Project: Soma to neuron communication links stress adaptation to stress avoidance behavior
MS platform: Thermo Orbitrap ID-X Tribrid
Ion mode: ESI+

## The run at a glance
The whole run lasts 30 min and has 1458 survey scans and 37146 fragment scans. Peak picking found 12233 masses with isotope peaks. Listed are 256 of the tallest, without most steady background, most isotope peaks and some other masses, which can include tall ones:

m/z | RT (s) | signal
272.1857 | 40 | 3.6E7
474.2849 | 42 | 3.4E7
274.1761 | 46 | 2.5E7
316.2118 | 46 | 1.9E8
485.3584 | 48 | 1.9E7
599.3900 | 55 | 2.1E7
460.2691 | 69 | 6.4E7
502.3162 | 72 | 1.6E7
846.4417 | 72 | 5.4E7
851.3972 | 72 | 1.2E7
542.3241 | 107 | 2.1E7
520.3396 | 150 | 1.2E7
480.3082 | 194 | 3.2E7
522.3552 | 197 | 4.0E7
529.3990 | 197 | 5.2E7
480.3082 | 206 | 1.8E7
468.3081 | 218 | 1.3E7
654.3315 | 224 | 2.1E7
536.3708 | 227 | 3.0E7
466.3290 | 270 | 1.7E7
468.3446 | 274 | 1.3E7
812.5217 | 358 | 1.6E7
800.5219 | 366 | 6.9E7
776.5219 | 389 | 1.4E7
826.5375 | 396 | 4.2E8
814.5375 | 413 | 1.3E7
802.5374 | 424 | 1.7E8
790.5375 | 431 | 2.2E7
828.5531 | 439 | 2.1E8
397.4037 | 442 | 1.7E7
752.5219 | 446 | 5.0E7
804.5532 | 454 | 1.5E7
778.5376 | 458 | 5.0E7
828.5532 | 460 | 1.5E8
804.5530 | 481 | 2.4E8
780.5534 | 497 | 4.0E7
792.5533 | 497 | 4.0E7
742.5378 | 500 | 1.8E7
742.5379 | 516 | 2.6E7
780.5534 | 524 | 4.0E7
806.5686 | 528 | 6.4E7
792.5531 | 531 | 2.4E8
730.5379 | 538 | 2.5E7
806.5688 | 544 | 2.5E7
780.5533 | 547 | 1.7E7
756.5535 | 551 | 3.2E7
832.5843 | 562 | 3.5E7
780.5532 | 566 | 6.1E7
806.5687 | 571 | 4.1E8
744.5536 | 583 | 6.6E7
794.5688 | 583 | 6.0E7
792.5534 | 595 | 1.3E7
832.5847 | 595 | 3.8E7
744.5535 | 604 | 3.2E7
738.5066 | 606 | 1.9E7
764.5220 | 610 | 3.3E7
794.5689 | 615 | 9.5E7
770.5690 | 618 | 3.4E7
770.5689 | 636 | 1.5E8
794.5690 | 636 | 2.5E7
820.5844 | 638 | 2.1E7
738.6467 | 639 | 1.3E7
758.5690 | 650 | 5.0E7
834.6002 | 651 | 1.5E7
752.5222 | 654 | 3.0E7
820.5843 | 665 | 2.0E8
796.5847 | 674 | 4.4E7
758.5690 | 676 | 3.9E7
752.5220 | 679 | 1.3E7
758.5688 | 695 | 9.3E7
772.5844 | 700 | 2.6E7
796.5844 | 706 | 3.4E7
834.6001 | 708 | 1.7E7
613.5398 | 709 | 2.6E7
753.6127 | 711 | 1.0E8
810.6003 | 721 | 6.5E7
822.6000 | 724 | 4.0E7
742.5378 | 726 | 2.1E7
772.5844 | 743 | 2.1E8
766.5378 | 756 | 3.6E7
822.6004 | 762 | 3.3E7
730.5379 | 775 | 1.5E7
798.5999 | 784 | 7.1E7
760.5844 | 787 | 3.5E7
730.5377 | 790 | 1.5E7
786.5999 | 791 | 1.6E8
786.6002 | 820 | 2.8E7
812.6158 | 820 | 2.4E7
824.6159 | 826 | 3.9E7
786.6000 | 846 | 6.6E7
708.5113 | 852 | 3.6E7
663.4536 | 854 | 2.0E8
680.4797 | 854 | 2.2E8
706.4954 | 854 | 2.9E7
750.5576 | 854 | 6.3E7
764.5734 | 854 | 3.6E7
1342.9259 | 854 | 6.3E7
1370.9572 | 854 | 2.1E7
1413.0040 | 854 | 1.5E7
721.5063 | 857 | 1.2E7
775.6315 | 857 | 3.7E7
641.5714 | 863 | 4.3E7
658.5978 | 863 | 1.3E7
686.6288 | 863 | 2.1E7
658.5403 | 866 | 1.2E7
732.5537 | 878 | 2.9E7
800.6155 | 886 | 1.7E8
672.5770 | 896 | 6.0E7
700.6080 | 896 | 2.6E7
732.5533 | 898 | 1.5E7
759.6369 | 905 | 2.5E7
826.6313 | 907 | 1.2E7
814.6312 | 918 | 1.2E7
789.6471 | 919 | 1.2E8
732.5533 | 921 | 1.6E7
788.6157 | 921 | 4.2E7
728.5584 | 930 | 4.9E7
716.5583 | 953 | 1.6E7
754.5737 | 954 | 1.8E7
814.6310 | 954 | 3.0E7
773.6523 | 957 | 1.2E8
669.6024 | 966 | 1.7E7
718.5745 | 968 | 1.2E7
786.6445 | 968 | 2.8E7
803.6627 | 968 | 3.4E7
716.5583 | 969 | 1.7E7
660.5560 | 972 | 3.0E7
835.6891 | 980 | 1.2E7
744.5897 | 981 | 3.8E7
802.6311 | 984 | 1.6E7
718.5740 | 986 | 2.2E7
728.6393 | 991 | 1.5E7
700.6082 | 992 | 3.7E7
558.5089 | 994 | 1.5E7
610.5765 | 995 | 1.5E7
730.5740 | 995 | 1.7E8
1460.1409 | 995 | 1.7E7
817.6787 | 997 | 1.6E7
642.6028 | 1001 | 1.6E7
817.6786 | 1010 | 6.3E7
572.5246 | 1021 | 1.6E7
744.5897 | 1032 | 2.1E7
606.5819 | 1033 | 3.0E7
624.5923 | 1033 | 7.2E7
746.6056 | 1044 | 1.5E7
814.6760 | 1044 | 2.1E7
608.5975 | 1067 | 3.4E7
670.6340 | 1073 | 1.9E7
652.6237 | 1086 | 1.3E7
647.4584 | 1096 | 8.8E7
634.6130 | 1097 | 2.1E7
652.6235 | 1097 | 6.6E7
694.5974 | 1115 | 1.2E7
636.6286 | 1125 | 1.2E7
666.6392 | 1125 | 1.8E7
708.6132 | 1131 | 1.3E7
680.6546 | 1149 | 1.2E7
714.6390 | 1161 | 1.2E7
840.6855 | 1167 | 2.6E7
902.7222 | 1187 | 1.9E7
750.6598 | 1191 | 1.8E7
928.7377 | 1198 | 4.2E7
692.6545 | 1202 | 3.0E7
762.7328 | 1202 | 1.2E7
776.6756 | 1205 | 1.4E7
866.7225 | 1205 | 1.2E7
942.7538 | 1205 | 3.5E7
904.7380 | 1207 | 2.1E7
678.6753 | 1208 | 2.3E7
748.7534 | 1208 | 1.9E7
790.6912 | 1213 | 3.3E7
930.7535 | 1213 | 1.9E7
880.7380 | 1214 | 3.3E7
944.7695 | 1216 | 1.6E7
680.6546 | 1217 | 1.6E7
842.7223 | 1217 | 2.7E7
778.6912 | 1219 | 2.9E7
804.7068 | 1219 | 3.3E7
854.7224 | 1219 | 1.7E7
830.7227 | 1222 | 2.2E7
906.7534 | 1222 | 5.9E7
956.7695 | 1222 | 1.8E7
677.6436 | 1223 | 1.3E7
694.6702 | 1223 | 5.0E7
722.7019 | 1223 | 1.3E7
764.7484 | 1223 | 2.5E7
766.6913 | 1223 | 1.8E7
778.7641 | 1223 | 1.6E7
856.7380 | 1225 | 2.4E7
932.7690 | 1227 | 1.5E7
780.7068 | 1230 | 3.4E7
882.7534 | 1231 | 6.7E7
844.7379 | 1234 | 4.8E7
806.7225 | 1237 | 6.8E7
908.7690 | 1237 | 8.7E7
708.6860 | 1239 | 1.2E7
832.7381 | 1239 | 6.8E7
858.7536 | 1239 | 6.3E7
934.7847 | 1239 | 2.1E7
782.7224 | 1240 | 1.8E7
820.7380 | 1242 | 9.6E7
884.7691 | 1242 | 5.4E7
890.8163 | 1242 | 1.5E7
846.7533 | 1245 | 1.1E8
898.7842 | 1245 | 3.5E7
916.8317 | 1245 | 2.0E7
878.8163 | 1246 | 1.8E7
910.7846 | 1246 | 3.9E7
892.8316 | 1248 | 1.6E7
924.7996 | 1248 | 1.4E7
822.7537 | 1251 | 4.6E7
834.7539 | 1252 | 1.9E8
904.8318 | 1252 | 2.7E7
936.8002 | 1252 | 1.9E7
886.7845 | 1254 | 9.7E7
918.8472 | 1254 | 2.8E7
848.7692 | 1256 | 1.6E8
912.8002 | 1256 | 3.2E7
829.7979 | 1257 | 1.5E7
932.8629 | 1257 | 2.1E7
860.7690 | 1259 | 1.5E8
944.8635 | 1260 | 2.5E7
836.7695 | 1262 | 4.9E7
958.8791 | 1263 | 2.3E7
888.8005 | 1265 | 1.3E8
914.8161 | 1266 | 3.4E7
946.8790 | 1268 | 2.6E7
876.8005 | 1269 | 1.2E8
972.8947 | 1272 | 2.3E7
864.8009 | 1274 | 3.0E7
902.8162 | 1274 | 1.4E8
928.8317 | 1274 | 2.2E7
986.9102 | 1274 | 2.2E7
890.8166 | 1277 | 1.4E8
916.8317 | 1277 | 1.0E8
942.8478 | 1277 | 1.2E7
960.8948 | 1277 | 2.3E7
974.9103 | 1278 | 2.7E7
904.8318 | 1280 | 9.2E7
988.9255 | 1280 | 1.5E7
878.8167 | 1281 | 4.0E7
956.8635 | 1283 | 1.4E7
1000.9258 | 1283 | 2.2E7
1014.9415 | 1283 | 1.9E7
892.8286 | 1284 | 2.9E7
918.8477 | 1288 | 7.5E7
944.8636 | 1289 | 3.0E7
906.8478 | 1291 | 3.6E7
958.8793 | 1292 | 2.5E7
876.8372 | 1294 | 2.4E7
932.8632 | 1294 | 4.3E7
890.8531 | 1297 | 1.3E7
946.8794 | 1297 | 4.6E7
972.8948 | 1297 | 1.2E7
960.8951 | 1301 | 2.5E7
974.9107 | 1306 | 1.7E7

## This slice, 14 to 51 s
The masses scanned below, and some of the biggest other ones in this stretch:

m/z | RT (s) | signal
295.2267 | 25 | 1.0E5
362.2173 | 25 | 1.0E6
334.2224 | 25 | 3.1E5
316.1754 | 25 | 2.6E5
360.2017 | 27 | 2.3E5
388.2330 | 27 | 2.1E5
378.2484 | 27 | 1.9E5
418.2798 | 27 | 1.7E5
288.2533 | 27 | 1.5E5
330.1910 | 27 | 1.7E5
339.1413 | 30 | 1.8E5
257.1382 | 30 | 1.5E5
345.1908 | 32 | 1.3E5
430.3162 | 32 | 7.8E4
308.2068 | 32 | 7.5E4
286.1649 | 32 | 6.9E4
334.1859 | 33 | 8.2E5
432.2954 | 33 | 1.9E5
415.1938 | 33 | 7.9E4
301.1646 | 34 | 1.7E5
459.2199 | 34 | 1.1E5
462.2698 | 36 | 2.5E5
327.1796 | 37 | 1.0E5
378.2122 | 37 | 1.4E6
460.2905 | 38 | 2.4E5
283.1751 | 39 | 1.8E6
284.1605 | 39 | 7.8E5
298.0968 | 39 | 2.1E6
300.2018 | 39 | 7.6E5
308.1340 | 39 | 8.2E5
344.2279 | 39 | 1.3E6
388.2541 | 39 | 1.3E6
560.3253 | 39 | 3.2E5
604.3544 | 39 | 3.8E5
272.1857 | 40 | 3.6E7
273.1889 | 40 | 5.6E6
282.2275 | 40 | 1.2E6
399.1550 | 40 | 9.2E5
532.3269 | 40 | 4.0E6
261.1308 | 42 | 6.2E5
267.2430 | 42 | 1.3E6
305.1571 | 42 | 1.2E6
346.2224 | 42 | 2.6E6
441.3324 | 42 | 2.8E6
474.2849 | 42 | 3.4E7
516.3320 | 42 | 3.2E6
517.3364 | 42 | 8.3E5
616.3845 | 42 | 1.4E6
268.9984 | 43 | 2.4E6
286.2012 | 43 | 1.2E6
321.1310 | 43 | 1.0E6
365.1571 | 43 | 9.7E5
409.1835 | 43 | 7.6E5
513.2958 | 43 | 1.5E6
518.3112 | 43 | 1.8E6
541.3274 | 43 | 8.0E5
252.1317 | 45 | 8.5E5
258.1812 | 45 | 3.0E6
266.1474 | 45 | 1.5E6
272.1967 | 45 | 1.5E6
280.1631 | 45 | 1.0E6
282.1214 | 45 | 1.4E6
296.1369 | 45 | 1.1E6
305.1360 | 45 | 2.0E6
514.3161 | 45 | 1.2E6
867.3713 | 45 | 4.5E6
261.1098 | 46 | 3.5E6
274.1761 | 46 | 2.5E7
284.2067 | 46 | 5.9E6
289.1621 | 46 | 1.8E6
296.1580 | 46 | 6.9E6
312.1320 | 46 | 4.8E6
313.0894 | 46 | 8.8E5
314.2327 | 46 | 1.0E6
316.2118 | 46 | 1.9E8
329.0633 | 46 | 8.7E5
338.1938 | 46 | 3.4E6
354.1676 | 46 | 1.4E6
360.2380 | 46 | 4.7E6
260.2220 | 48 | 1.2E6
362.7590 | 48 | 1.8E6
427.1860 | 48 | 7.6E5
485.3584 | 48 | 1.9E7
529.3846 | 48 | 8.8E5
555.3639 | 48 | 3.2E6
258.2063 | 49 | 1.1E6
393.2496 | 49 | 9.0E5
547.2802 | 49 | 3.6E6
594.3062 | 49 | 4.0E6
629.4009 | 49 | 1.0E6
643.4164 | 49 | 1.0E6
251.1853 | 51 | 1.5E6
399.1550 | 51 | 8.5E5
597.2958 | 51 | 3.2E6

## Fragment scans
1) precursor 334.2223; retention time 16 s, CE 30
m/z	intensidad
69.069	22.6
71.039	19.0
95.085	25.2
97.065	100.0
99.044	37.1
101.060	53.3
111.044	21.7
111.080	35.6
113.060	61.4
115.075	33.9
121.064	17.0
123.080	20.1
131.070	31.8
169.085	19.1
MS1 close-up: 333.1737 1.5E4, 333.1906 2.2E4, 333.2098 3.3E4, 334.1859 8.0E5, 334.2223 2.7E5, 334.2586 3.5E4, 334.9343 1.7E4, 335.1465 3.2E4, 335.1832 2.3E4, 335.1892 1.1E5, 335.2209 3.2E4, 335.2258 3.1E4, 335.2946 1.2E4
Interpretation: Tentative composition C16H32NO6+. The spectrum may be mixed.
Possible structures for C16H28O6 [M+NH4]+ (probability): CCCCOC1C(C2COC(C)(C)O2)OC2OC(C)(C)OC21, p=17%; none of these, p=83%

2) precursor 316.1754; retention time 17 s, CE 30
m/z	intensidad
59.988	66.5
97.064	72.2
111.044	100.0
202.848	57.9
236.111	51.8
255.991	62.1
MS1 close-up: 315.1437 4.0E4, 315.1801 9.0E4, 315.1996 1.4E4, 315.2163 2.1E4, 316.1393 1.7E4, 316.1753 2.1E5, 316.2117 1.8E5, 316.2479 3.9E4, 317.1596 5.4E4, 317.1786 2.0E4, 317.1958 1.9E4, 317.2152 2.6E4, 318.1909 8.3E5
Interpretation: Tentative composition C15H26NO6+. A better scan would help confirm this. The spectrum may be mixed.

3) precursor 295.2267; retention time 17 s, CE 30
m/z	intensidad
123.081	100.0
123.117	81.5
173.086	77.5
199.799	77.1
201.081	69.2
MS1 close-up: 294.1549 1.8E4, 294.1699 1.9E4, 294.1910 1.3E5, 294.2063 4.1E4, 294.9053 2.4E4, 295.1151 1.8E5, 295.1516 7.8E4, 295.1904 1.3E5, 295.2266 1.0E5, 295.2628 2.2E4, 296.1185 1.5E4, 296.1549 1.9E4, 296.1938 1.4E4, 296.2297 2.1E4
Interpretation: Tentative composition C18H31O3+. The spectrum may be mixed.

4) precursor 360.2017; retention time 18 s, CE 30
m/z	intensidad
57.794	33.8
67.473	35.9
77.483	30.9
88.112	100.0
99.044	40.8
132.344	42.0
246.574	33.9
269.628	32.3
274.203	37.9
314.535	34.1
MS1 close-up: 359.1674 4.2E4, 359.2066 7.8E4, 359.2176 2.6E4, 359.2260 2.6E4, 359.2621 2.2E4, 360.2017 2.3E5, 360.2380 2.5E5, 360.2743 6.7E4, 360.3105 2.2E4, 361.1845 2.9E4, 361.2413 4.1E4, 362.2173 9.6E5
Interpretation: Tentative composition C17H30NO7+. A better scan would help confirm this. Much of the strong signal is not assigned to this ion. The spectrum may be mixed.

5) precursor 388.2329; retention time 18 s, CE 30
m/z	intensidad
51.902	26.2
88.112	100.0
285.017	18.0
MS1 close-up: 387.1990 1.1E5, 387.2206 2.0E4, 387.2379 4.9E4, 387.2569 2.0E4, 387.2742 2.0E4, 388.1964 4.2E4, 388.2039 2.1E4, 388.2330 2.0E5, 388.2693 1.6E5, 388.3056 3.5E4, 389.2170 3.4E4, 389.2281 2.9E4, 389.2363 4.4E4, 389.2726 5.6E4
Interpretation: Tentative composition C19H34NO7+. A better scan would help confirm this. The spectrum may be mixed.

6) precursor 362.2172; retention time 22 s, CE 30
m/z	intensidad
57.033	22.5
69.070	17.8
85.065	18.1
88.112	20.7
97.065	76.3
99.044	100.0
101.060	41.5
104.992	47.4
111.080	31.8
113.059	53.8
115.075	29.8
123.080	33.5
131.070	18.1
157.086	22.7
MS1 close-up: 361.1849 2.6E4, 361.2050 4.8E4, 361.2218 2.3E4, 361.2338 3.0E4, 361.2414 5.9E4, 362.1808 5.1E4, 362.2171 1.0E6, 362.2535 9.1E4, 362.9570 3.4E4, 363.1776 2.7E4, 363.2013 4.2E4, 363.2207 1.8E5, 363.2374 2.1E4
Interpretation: Tentative composition C17H32NO7+.

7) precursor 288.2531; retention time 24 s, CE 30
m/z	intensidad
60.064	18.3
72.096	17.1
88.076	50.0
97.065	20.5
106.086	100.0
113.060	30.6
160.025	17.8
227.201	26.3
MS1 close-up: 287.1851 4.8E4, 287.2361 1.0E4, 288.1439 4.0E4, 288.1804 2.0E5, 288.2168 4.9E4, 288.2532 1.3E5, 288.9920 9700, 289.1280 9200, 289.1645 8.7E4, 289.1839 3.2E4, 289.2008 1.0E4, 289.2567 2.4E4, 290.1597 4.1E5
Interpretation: Lauryl diethanolamide, CCCCCCCCCCCC(=O)N(CCO)CCO or a close isomer (C16H33NO3, [M+H]+). Likely class: Fatty Acyls.
Possible structures for C16H33NO3 [M+H]+ (probability): Lauryl diethanolamide, CCCCCCCCCCCC(=O)N(CCO)CCO, p=15%; none of these, p=85%

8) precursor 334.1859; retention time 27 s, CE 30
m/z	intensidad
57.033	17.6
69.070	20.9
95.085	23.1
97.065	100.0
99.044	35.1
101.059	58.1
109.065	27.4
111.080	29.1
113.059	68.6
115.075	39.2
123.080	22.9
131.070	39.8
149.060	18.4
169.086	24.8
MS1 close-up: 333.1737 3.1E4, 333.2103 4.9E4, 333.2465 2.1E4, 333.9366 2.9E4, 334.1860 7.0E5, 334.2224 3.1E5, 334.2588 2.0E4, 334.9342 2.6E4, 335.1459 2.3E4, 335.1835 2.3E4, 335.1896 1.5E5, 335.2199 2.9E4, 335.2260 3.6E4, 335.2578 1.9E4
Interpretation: Composition C15H28NO7+; not identified further.

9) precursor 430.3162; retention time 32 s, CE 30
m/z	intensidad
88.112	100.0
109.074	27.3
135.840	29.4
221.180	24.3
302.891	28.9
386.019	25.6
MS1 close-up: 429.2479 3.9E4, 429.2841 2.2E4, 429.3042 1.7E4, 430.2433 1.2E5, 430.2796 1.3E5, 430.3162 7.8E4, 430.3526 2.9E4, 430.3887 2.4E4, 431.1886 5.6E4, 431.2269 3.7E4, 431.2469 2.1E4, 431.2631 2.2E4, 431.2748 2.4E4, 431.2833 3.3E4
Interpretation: By mass alone: 88.112 C5H14N+. Candidate ion formulas, none certain: C23H44NO6+ 0.12. The spectrum may be mixed.

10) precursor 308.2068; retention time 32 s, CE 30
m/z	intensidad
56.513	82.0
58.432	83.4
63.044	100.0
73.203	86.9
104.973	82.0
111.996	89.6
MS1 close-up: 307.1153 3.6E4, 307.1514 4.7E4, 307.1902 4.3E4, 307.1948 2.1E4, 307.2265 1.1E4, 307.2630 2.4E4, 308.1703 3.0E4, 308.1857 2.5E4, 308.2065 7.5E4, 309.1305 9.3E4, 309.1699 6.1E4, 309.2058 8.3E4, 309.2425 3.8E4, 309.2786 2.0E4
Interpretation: Tentative composition C14H30NO6+. Another ion of the same compound would help confirm this. Much of the strong signal is not assigned to this ion. The spectrum may be mixed.

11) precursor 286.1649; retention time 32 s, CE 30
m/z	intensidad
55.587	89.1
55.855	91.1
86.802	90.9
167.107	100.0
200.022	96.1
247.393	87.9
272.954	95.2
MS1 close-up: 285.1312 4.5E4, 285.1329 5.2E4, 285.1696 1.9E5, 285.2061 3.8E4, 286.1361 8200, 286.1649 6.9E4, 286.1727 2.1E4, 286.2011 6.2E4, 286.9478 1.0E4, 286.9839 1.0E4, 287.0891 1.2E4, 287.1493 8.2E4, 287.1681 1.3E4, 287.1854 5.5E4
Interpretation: Tentative composition C14H24NO5+. Another ion of the same compound would help confirm this. Much of the strong signal is not assigned to this ion. The spectrum may be mixed.

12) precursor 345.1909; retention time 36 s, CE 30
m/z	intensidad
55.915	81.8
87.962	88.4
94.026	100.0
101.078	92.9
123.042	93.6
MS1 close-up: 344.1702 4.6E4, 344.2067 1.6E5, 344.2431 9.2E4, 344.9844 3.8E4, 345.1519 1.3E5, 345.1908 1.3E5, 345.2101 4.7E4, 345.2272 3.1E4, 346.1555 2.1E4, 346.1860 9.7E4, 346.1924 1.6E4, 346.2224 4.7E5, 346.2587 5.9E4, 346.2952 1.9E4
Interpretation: Tentative composition C17H29O7+. Another ion of the same compound would help confirm this. Much of the strong signal is not assigned to this ion. The spectrum may be mixed.

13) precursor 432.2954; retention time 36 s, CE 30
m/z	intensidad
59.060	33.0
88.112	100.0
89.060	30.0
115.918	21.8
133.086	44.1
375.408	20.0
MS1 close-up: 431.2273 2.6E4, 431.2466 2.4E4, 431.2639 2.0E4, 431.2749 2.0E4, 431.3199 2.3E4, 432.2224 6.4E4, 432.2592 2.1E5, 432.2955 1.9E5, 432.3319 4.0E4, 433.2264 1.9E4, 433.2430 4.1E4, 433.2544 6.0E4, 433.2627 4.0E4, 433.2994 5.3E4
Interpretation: Tentative composition C22H42NO7+. A better scan would help confirm this. The spectrum may be mixed.

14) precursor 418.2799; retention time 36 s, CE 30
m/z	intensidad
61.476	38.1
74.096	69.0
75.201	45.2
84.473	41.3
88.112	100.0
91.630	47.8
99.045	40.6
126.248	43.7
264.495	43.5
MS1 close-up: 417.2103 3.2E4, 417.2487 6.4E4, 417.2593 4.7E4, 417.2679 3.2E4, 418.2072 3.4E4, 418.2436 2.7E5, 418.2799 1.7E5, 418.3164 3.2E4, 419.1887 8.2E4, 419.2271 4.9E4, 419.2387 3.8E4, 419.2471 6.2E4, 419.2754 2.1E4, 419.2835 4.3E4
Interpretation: Tentative composition C21H40NO7+. Much of the strong signal is not assigned to this ion. The spectrum may be mixed.

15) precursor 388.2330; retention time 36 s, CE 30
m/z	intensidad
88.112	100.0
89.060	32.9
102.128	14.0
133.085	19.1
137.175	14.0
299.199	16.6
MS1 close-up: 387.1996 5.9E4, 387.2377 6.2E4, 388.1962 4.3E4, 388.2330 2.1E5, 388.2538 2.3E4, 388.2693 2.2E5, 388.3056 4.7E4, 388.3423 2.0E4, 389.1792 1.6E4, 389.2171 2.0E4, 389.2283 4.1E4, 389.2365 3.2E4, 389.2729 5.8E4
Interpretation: Tentative composition C19H34NO7+. A better scan would help confirm this. The spectrum may be mixed.

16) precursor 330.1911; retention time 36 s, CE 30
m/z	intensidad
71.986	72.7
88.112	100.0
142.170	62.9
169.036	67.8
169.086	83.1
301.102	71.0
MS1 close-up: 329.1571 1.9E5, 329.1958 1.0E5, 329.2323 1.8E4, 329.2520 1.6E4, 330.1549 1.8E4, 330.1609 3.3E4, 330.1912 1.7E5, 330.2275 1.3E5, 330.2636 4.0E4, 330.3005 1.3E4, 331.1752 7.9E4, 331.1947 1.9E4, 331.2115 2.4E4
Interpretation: Composition C16H28NO6+; not identified further. A better scan would help confirm this. The spectrum may be mixed.

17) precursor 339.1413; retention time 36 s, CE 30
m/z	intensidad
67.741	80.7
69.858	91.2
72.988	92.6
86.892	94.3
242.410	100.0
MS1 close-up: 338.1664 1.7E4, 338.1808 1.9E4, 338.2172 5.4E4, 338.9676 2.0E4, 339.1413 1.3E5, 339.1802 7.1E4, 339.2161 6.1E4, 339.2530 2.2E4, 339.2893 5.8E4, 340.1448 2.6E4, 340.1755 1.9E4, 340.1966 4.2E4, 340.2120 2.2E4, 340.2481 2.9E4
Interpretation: Composition C15H24NaO7+; not identified further. Another ion of the same compound would help confirm this. Much of the strong signal is not assigned to this ion. The spectrum may be mixed.

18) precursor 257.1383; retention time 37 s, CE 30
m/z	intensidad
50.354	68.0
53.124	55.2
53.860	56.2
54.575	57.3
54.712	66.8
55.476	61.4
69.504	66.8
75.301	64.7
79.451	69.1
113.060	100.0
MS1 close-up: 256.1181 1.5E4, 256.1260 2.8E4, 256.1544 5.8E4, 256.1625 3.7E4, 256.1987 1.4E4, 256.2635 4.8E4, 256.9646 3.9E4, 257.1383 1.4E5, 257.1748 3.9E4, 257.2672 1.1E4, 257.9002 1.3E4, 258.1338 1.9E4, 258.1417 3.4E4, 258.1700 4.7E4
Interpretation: Composition C13H21O5+; not identified further. Another ion of the same compound would help confirm this. Much of the strong signal is not assigned to this ion.

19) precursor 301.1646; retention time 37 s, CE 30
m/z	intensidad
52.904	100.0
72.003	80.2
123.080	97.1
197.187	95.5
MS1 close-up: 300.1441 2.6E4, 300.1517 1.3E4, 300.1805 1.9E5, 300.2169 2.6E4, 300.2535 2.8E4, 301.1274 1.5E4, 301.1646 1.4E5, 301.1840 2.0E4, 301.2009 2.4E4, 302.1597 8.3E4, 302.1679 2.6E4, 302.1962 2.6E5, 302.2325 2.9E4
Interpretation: Tentative composition C15H25O6+. A better scan would help confirm this. Much of the strong signal is not assigned to this ion.

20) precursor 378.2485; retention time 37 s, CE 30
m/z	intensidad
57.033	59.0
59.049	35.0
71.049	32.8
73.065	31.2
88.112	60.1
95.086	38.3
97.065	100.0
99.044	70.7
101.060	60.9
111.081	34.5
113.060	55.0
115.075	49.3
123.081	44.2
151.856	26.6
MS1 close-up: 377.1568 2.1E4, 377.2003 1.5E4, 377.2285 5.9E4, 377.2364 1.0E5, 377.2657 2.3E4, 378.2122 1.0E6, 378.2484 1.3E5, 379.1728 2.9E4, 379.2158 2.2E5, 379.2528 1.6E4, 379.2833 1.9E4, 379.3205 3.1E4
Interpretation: Composition C18H36NO7+; not identified further.

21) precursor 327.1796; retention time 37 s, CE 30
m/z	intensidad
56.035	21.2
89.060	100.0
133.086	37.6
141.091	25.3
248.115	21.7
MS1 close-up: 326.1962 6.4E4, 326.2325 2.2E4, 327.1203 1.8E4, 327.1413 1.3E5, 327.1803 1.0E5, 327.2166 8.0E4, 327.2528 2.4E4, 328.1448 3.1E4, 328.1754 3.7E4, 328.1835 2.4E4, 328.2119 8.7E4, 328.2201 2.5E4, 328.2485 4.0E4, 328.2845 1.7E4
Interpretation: Tentative composition C17H27O6+. Another ion of the same compound would help confirm this. The spectrum may be mixed.

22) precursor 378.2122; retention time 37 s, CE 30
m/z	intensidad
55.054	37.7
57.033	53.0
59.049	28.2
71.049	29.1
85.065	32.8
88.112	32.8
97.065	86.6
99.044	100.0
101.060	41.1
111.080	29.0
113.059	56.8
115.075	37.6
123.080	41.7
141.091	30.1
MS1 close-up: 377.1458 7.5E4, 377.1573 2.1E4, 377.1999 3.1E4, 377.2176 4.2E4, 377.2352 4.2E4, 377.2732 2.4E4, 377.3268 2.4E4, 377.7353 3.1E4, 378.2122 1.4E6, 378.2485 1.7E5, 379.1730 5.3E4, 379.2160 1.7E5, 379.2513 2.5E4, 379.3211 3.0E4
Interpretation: Composition C17H32NO8+; not identified further.

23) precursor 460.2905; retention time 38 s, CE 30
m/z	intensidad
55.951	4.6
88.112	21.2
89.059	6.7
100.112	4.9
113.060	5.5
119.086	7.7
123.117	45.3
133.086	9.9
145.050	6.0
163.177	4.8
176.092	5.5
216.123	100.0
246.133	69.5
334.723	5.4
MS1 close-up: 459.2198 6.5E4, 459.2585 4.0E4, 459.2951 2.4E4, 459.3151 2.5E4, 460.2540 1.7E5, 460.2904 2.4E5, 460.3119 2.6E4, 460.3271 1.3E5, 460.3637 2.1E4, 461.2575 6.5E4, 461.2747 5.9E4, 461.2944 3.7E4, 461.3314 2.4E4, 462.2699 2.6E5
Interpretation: By mass alone: 123.117 C9H15+, 119.086 C9H11+, 89.059 C4H9O2+, 88.112 C5H14N+. Candidate ion formulas, none certain: C23H42NO8+ 0.86. The spectrum may be mixed.

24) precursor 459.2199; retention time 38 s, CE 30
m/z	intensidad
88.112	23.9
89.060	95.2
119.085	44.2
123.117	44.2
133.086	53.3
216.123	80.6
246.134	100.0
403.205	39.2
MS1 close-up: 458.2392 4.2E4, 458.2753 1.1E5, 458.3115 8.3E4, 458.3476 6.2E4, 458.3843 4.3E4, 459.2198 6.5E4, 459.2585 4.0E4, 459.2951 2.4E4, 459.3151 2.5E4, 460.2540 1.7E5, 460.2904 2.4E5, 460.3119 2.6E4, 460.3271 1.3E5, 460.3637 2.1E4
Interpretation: By mass alone: 133.086 C6H13O3+, 123.117 C9H15+, 119.085 C9H11+, 89.060 C4H9O2+, 88.112 C5H14N+. The spectrum may be mixed.

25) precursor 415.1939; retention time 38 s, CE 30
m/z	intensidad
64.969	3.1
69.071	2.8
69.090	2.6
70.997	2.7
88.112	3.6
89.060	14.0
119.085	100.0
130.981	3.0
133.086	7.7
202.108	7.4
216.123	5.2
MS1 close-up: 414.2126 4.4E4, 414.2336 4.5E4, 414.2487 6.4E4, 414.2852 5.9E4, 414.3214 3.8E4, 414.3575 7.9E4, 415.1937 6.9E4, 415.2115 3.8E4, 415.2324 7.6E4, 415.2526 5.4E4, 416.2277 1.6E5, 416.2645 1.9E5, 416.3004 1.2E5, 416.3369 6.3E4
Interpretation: By mass alone: 133.086 C6H13O3+, 119.085 C9H11+, 89.060 C4H9O2+. The spectrum may be mixed.

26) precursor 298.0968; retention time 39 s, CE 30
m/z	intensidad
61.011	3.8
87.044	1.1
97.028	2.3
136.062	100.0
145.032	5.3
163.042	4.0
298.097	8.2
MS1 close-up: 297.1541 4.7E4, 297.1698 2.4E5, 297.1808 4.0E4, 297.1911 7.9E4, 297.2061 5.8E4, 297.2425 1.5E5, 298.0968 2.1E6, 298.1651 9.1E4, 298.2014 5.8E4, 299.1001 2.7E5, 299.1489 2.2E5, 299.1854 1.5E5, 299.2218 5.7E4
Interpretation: [M+H]+ of 5'-methylthioadenosine (C11H15N5O3S); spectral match. CSCC1OC(n2cnc3c(N)ncnc32)C(O)C1O

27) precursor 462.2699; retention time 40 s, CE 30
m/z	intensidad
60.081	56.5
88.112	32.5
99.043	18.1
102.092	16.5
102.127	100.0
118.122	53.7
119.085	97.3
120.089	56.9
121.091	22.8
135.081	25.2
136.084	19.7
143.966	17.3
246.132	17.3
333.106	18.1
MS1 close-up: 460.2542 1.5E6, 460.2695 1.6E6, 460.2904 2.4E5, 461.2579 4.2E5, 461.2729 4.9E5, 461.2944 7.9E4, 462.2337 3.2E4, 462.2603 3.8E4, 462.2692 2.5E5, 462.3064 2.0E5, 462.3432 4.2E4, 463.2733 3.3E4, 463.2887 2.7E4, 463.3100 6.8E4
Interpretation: By mass alone: 119.085 C9H11+, 118.122 C6H16NO+, 102.127 C6H16N+, 88.112 C5H14N+, 60.081 C3H10N+. The spectrum may be mixed.

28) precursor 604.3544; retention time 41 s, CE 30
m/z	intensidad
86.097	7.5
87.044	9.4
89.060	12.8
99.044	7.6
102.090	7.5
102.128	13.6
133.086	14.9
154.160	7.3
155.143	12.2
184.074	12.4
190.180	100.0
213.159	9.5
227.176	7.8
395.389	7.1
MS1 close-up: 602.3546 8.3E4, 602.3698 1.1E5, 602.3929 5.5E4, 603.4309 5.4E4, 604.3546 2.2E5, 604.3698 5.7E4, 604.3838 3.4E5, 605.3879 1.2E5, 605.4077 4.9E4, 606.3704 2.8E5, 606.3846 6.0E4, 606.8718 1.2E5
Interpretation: By mass alone: 155.143 C10H19O+, 133.086 C6H13O3+, 102.128 C6H16N+, 89.060 C4H9O2+, 87.044 C4H7O2+. The spectrum may be mixed.

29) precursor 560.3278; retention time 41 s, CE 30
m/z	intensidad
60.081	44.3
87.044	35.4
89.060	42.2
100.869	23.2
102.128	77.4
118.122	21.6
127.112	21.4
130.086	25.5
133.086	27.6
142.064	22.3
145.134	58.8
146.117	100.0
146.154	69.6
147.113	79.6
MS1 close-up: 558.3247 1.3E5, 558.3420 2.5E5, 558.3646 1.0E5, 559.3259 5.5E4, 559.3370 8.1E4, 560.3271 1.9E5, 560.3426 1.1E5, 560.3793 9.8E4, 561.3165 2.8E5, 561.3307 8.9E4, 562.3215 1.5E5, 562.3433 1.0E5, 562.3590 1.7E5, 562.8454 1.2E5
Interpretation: Tentative composition C24H50NO13+. This spectrum alone may not be enough to confirm it. The spectrum may be mixed.

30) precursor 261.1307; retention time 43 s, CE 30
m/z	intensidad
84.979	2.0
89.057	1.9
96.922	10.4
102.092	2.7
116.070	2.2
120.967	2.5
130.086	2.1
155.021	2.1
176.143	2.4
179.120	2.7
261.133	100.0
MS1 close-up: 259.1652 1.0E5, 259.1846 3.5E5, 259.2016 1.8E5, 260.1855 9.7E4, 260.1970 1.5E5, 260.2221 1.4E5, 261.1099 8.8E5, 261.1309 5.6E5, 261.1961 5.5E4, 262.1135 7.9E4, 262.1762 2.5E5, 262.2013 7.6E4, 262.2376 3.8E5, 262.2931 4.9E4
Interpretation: By mass alone: 130.086 C6H12NO2+, 116.070 C5H10NO2+. The spectrum may be mixed.

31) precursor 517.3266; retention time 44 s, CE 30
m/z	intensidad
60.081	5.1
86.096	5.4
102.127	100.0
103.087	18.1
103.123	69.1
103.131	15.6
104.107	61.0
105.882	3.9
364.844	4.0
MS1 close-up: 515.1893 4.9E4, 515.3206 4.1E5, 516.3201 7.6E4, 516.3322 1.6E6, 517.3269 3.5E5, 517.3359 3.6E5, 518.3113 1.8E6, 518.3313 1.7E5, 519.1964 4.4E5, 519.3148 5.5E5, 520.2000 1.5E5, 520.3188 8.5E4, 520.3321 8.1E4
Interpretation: By mass alone: 104.107 C5H14NO+, 103.123 C5H15N2+, 103.087 C4H11N2O+, 102.127 C6H16N+, 86.096 C5H12N+. Candidate ion formulas, none certain: C29H45N2O6+ 0.75. The spectrum may be mixed.

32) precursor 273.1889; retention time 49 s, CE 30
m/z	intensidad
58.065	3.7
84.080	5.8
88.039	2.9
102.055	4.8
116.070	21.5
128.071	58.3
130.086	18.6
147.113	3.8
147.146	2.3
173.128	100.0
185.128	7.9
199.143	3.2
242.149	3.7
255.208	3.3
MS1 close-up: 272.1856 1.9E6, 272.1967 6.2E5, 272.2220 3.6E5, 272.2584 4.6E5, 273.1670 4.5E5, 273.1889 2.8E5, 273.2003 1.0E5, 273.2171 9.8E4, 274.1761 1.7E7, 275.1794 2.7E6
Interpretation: Tentative composition C14H26NO4+. What was isolated is the M+1 isotope of that ion. The spectrum may be mixed.

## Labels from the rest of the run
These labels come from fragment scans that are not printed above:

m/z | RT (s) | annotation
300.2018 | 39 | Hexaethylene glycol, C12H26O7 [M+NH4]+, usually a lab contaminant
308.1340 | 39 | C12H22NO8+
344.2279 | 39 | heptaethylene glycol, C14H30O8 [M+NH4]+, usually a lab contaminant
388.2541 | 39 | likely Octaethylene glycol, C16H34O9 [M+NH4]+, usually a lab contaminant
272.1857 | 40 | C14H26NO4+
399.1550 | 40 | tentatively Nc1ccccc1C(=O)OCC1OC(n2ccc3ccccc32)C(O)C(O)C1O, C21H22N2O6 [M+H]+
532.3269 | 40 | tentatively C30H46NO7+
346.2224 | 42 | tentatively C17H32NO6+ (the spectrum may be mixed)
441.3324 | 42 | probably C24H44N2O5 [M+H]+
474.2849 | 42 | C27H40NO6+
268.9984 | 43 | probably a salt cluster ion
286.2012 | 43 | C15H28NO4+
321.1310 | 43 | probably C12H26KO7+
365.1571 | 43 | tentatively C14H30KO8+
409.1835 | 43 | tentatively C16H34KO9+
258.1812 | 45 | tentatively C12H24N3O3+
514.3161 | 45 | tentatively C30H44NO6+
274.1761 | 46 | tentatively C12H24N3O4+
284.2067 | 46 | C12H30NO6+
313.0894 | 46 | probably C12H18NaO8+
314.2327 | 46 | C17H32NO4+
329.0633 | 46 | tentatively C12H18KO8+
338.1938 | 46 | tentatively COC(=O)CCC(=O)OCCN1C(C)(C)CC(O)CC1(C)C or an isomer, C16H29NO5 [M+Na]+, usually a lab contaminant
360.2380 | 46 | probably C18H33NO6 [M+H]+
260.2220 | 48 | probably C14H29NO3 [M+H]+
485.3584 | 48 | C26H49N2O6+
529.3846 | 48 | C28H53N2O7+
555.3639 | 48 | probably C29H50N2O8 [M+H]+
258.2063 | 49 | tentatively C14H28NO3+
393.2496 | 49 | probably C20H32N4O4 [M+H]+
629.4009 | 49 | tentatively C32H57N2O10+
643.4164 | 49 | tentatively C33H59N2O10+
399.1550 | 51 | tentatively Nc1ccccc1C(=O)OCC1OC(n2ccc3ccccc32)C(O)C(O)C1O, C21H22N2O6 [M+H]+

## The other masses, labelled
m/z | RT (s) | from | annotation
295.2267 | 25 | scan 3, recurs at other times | tentatively C18H31O3+ (the spectrum may be mixed) (perhaps background, or a peak's tail)
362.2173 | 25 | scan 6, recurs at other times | tentatively C17H32NO7+ (perhaps background, or a peak's tail)
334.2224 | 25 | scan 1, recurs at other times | tentatively C16H32NO6+ (the spectrum may be mixed) (perhaps background, or a peak's tail)
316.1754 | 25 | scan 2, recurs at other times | tentatively C15H26NO6+ (the spectrum may be mixed) (perhaps background, or a peak's tail)
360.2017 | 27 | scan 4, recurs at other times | tentatively C17H30NO7+ (the spectrum may be mixed) (perhaps background, or a peak's tail)
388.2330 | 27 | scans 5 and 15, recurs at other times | tentatively C19H34NO7+ (the spectrum may be mixed) (perhaps background, or a peak's tail)
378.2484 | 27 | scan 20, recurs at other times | C18H36NO7+ (perhaps background, or a peak's tail)
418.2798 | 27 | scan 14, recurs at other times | tentatively C21H40NO7+ (the spectrum may be mixed) (perhaps background, or a peak's tail)
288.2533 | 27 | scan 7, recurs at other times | Lauryl diethanolamide or an isomer, C16H33NO3 [M+H]+, usually a lab contaminant (perhaps background, or a peak's tail)
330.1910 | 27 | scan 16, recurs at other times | probably C16H28NO6+ (the spectrum may be mixed) (perhaps background, or a peak's tail)
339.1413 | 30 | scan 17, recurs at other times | probably C15H24NaO7+ (the spectrum may be mixed) (perhaps background, or a peak's tail)
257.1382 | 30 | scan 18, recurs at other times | probably C13H21O5+ (the spectrum may be mixed) (perhaps background, or a peak's tail)
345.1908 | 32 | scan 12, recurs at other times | tentatively C17H29O7+ (the spectrum may be mixed) (perhaps background, or a peak's tail)
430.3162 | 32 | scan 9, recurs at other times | unassigned (perhaps background, or a peak's tail)
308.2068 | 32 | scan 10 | tentatively C14H30NO6+ (the spectrum may be mixed)
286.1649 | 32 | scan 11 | tentatively C14H24NO5+ (the spectrum may be mixed)
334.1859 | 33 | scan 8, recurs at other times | C15H28NO7+ (perhaps background, or a peak's tail)
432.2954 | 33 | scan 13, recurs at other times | tentatively C22H42NO7+ (the spectrum may be mixed) (perhaps background, or a peak's tail)
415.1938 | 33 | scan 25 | unassigned
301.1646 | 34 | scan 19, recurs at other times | tentatively C15H25O6+ (the spectrum may be mixed) (perhaps background, or a peak's tail)
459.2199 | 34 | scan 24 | unassigned
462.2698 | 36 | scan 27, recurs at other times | unassigned (perhaps background, or a peak's tail)
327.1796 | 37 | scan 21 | tentatively C17H27O6+ (the spectrum may be mixed)
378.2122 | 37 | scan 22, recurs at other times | C17H32NO8+ (perhaps background, or a peak's tail)
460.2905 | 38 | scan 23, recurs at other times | unassigned (perhaps background, or a peak's tail)
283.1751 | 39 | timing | probably [M+H]+ of the molecule that gives 300.2018 (Hexaethylene glycol), usually a lab contaminant
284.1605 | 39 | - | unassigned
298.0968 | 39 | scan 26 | putatively 5'-methylthioadenosine, C11H15N5O3S [M+H]+
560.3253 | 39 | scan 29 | tentatively C24H50NO13+ (the spectrum may be mixed)
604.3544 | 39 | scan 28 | unassigned
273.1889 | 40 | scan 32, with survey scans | probably an isotope peak of 272.1857
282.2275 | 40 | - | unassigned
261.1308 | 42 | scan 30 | unassigned
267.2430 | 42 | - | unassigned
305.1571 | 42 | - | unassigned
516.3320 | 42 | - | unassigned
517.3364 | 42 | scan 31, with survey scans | probably an isotope peak of 516.3320
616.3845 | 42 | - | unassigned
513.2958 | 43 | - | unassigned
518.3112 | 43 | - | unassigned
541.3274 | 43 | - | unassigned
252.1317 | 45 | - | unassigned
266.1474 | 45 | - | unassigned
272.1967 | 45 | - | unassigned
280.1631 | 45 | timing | probably [M+Na]+ of the molecule that gives 258.1812 (tentatively C12H23N3O3)
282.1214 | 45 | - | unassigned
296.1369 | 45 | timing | probably [M+K]+ of the molecule that gives 258.1812 (tentatively C12H23N3O3)
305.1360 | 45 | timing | probably [M+K]+ of the molecule that gives 284.2067 (C12H26O6)
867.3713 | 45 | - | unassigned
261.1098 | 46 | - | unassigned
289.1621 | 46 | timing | probably [M+Na]+ of the molecule that gives 284.2067 (C12H26O6)
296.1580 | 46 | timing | probably [M+Na]+ of the molecule that gives 274.1761 (tentatively C12H23N3O4)
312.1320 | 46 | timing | probably [M+K]+ of the molecule that gives 274.1761 (tentatively C12H23N3O4)
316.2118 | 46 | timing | probably [M+H]+ of the molecule that gives 338.1938 (tentatively COC(=O)CCC(=O)OCCN1C(C)(C)CC(O)CC1(C)C or an isomer), usually a lab contaminant
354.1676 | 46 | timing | probably [M+K]+ of the molecule that gives 338.1938 (tentatively COC(=O)CCC(=O)OCCN1C(C)(C)CC(O)CC1(C)C or an isomer), usually a lab contaminant
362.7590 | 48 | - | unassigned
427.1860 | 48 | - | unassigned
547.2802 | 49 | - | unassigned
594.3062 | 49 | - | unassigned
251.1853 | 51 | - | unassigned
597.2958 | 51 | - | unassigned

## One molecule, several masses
- At 39 s, 2 masses probably come from one molecule, Hexaethylene glycol (C12H26O7), usually a lab contaminant: 300.2018 [M+NH4]+ and 283.1751 [M+H]+.
- At 45 s, 3 masses probably come from one molecule, C12H23N3O3: 258.1812 [M+H]+, 280.1631 [M+Na]+ and 296.1369 [M+K]+.
- At 46 s, 3 masses probably come from one molecule, tentatively COC(=O)CCC(=O)OCCN1C(C)(C)CC(O)CC1(C)C or an isomer (C16H29NO5), usually a lab contaminant: 338.1938 [M+Na]+, 316.2118 [M+H]+ and 354.1676 [M+K]+.
- At 46 s, 3 masses probably come from one molecule, C12H23N3O4: 274.1761 [M+H]+, 296.1580 [M+Na]+ and 312.1320 [M+K]+.
- At 46 s, 3 masses probably come from one molecule, C12H26O6: 284.2067 [M+NH4]+, 289.1621 [M+Na]+ and 305.1360 [M+K]+.